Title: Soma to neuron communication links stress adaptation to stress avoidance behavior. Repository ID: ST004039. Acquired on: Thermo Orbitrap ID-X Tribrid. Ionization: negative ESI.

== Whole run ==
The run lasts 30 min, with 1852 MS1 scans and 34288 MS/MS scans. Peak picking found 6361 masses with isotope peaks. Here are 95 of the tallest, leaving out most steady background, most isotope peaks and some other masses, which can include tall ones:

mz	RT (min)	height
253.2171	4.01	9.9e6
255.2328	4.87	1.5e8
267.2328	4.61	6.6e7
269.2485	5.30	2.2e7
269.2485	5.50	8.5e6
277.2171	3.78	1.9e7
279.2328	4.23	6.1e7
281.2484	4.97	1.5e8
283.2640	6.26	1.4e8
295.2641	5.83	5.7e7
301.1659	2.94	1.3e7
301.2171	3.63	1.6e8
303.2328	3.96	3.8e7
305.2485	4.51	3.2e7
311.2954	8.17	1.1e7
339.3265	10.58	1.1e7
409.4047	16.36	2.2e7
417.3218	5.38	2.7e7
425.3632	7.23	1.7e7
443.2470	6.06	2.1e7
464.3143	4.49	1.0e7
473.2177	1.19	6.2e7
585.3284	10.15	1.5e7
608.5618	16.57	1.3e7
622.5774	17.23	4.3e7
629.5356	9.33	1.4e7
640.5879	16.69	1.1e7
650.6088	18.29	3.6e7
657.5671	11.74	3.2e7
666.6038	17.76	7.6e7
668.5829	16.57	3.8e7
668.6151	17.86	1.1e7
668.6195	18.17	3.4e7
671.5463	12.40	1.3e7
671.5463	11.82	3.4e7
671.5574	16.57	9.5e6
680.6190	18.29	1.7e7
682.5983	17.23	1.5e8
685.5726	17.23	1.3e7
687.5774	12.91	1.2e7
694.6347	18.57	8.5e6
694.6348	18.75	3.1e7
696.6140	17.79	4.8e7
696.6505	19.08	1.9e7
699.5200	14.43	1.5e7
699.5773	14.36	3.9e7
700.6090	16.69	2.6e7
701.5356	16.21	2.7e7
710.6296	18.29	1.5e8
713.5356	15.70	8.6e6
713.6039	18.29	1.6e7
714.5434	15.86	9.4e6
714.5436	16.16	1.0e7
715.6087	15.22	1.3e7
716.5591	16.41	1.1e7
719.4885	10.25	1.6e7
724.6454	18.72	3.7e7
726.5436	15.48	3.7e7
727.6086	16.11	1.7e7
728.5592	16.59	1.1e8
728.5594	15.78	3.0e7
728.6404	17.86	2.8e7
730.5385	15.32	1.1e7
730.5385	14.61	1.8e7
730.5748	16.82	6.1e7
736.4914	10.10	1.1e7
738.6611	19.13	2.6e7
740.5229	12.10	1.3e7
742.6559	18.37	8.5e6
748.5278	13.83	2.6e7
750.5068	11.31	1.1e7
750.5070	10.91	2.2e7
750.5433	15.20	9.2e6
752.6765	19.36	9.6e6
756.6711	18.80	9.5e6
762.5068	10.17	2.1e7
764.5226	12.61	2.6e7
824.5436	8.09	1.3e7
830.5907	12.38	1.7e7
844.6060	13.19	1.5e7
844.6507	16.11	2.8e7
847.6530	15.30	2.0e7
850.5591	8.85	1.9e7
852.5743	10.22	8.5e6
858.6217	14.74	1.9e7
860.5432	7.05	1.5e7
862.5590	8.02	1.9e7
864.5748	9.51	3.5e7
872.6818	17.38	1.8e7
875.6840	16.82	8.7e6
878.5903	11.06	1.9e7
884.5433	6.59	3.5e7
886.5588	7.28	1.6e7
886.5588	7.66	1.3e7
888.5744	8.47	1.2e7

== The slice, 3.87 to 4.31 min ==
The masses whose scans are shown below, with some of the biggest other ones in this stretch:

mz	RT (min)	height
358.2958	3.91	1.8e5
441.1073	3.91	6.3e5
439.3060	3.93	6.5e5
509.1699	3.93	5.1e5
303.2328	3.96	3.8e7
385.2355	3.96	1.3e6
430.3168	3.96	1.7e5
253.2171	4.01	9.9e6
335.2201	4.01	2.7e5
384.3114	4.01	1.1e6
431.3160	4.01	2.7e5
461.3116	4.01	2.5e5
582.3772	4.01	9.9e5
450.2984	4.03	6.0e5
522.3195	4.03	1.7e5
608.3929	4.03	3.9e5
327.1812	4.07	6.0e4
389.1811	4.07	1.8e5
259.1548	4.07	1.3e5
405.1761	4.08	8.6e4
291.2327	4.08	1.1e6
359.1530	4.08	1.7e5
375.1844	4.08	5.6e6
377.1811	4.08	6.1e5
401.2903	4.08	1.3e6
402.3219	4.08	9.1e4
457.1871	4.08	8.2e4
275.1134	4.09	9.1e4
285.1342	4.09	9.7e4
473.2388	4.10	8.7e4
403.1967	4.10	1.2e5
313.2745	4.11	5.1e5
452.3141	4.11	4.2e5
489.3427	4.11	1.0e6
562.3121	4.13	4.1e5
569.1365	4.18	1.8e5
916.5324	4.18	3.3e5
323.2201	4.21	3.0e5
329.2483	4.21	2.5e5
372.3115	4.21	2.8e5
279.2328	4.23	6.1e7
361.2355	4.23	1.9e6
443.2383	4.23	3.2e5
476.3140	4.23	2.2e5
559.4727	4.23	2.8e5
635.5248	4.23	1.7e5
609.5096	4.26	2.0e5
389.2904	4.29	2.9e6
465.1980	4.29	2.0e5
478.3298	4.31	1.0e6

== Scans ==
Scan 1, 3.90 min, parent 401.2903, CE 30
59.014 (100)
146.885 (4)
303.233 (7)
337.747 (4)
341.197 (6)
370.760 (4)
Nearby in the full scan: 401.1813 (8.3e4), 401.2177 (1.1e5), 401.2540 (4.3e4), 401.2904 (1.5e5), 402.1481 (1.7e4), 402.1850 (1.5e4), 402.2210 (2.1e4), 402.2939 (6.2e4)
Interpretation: The ion is C22H41O6-.
Peak assignments: 59.014 = C2H3O2-; 303.233 = C20H31O2-

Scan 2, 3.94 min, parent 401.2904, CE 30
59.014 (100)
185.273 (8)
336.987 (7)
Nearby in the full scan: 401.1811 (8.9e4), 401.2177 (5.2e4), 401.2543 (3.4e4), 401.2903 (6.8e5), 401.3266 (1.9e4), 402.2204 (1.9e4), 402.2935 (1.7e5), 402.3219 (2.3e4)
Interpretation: The ion is C22H41O6-. A better scan would help confirm this.
Peak assignments: 59.014 = C2H3O2-
Structure candidates for C22H42O6 [M-H]-, most likely first: Span 40, CCCCCCCCCCCCCCCC(=O)OCC(O)C1OCC(O)C1O (16%); CCCCCCCCCCCCCCCC(=O)OC1OC(C)C(O)C(O)C1O (6%); something else (78%)

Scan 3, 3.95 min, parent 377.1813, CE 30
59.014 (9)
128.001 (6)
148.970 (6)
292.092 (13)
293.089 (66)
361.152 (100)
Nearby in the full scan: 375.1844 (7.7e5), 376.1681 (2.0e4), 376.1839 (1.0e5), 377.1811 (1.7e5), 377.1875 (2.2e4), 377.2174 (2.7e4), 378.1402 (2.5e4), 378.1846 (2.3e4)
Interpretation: The ion is C17H29O9-. Another ion of the same compound would help confirm this.

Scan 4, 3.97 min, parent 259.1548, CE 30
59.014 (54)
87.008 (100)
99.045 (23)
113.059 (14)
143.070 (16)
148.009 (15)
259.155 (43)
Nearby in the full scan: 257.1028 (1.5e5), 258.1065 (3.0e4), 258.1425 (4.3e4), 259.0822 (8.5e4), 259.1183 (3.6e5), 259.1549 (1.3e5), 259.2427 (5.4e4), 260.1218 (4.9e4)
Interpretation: The ion is C13H23O5-.
Peak assignments: 59.014 = C2H3O2-; 87.008 = C3H3O3-; 99.045 = C5H7O2-; 259.155 = C13H23O5- (precursor)

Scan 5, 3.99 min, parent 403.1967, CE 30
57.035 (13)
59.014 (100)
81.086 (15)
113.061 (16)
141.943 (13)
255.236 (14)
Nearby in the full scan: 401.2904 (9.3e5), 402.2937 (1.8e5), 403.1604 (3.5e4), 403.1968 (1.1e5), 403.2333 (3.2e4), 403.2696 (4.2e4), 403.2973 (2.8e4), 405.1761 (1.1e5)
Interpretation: The ion is C19H31O9-.
Peak assignments: 57.035 = C3H5O-; 59.014 = C2H3O2-; 113.061 = C6H9O2-

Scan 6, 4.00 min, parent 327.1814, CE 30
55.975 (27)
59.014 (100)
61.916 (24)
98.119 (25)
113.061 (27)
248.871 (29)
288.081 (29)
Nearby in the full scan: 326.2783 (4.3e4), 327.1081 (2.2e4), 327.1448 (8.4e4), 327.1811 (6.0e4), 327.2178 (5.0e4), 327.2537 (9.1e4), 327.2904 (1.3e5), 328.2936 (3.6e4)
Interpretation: The ion is C17H27O6-. A better scan would help confirm this. The spectrum may be mixed.

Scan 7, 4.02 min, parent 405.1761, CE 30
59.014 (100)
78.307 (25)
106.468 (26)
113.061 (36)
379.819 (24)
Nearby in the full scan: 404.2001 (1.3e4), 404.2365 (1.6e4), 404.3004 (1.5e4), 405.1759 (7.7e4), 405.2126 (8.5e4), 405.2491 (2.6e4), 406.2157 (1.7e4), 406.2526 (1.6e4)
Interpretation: The ion is C18H29O10-. The spectrum may be mixed.
Peak assignments: 59.014 = C2H3O2-; 113.061 = C6H9O2-

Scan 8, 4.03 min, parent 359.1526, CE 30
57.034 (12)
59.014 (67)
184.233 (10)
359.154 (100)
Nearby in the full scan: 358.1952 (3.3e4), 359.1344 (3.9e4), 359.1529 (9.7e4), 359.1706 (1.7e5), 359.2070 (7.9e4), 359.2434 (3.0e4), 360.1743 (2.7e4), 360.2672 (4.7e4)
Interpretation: Tentative composition C17H25O8-. The selected precursor is its M+2 isotope peak. The spectrum may be mixed.

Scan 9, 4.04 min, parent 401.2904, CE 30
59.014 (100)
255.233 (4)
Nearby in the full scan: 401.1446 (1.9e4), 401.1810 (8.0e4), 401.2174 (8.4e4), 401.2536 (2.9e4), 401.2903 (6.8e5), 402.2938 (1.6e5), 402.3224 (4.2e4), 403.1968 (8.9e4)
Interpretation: The ion is C22H41O6-.
Peak assignments: 59.014 = C2H3O2-; 255.233 = C16H31O2-

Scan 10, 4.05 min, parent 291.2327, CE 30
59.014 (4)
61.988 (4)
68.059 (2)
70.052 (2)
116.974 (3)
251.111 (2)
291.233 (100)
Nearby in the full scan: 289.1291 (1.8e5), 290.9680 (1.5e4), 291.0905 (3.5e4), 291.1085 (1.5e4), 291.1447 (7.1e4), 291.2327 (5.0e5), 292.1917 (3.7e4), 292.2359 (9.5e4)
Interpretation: The ion is C19H31O2-. A better scan would help confirm this.

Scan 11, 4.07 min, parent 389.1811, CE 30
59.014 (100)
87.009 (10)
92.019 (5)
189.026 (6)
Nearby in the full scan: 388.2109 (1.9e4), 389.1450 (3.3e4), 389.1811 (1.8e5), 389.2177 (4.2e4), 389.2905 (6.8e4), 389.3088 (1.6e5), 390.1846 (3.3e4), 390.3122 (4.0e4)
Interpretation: The ion is C18H29O9-.
Peak assignments: 59.014 = C2H3O2-; 87.009 = C3H3O3-

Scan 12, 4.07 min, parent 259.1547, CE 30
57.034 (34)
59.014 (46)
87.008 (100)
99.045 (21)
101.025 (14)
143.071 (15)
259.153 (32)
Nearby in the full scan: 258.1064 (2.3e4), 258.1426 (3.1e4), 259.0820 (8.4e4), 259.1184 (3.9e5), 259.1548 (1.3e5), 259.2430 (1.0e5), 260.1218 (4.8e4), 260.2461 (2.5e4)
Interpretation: The ion is C13H23O5-.
Peak assignments: 57.034 = C3H5O-; 59.014 = C2H3O2-; 87.008 = C3H3O3-; 99.045 = C5H7O2-; 101.025 = C4H5O3-; 143.071 = C7H11O3-; 259.153 = C13H23O5- (precursor)

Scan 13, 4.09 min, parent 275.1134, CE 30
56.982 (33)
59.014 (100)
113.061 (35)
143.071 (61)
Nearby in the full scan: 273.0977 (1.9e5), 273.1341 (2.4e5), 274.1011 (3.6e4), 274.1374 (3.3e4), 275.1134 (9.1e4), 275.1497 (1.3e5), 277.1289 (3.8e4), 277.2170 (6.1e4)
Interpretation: The ion is C12H19O7-.
Peak assignments: 59.014 = C2H3O2-; 113.061 = C6H9O2-; 143.071 = C7H11O3-

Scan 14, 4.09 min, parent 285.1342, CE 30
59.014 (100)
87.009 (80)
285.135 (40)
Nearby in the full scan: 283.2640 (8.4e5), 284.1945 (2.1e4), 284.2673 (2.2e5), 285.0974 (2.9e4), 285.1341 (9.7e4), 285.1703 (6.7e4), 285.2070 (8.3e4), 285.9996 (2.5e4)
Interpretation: The ion is C14H21O6-.
Peak assignments: 59.014 = C2H3O2-; 87.009 = C3H3O3-; 285.135 = C14H21O6- (precursor)

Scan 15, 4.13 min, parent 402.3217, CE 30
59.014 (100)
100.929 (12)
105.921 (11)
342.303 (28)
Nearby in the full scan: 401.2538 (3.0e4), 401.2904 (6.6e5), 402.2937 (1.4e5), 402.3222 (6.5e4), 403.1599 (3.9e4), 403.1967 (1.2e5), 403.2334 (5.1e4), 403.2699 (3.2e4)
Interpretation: The ion is C22H44NO5-.
Peak assignments: 59.014 = C2H3O2-

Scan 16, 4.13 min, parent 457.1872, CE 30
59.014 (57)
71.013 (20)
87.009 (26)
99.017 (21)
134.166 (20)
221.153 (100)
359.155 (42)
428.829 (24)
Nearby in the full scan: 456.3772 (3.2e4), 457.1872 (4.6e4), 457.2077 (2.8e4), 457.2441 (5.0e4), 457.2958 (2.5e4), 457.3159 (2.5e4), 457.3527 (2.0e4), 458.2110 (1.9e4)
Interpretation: Unassigned. The spectrum may be mixed.

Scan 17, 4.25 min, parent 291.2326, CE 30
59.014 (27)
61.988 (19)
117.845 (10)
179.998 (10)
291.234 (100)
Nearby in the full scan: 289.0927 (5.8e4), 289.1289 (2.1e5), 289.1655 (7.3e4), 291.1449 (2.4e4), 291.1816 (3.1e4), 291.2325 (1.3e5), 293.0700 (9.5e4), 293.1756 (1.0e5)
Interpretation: The ion is C19H31O2-. A better scan would help confirm this.

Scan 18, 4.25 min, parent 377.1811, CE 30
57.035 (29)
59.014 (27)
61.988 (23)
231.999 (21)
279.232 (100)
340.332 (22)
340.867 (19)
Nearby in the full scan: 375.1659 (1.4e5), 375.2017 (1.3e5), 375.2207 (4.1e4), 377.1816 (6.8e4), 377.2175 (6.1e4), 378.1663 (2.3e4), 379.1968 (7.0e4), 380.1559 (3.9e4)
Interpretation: The ion is C17H29O9-. A better scan would help confirm this. Much of the strong signal is not assigned to this ion.

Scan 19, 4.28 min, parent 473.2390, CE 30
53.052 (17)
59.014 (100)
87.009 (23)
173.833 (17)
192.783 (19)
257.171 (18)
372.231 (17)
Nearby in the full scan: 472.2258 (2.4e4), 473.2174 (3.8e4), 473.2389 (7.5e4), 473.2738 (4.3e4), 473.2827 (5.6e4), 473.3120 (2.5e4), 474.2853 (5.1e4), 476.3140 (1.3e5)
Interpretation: Tentative composition C23H37O10-. Another ion of the same compound would help confirm this. The spectrum may be mixed.
Peak assignments: 59.014 = C2H3O2-; 87.009 = C3H3O3-

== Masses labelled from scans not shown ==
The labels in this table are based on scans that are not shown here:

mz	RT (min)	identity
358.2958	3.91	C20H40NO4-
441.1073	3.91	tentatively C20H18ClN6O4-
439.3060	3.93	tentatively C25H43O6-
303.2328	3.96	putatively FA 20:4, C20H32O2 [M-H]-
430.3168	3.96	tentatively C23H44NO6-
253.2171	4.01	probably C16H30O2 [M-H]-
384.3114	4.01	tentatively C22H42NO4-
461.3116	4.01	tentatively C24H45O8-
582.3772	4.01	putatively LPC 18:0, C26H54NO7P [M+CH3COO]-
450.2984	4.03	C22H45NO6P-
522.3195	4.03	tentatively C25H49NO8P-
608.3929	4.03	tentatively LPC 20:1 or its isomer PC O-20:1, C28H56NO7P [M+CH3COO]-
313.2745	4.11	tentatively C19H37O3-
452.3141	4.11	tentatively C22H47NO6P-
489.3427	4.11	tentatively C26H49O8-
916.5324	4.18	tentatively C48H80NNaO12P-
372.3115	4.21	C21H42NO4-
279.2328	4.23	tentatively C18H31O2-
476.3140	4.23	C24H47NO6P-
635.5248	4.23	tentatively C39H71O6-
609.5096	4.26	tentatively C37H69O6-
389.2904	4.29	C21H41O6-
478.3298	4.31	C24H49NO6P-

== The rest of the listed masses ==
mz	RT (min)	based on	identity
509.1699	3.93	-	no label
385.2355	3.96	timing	probably [M-H+CH3COONa]- of the molecule that gives 303.2328 (putatively FA 20:4)
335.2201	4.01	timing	probably [M-H+CH3COONa]- of the molecule that gives 253.2171 (C16H30O2)
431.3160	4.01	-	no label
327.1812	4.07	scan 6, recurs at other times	probably C17H27O6- (the spectrum may be mixed) (perhaps background, or a peak's tail)
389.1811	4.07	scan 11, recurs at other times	C18H29O9- (perhaps background, or a peak's tail)
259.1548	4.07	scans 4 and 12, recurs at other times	C13H23O5- (perhaps background, or a peak's tail)
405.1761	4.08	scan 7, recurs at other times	C18H29O10- (the spectrum may be mixed) (perhaps background, or a peak's tail)
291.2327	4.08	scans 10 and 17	probably C19H31O2-
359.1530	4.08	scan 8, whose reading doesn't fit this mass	no label
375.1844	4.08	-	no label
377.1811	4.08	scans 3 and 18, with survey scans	probably an isotope peak of 375.1844, and not the ion that its scan alone suggests
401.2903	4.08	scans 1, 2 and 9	C22H41O6-
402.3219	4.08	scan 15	C22H44NO5-
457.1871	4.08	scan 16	no label
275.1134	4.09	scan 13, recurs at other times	C12H19O7- (perhaps background, or a peak's tail)
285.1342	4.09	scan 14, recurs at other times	C14H21O6- (perhaps background, or a peak's tail)
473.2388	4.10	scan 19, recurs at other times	tentatively C23H37O10- (the spectrum may be mixed) (perhaps background, or a peak's tail)
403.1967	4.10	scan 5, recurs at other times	C19H31O9- (perhaps background, or a peak's tail)
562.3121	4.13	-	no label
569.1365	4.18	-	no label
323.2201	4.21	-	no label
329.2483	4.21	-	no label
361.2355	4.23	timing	probably [M-H+CH3COONa]- of the molecule that gives 279.2328 (tentatively C18H32O2)
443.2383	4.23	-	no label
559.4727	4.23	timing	probably [2M-H]- of the molecule that gives 279.2328 (tentatively C18H32O2)
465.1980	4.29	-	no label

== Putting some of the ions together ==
- At 3.96 min, 2 masses probably come from one molecule, putatively FA 20:4 (C20H32O2): 303.2328 [M-H]- and 385.2355 [M-H+CH3COONa]-.
- At 4.01 min, 2 masses probably come from one molecule, C16H30O2: 253.2171 [M-H]- and 335.2201 [M-H+CH3COONa]-.
- At 4.23 min, 3 masses probably come from one molecule, C18H32O2: 279.2328 [M-H]-, 361.2355 [M-H+CH3COONa]- and 559.4727 [2M-H]-.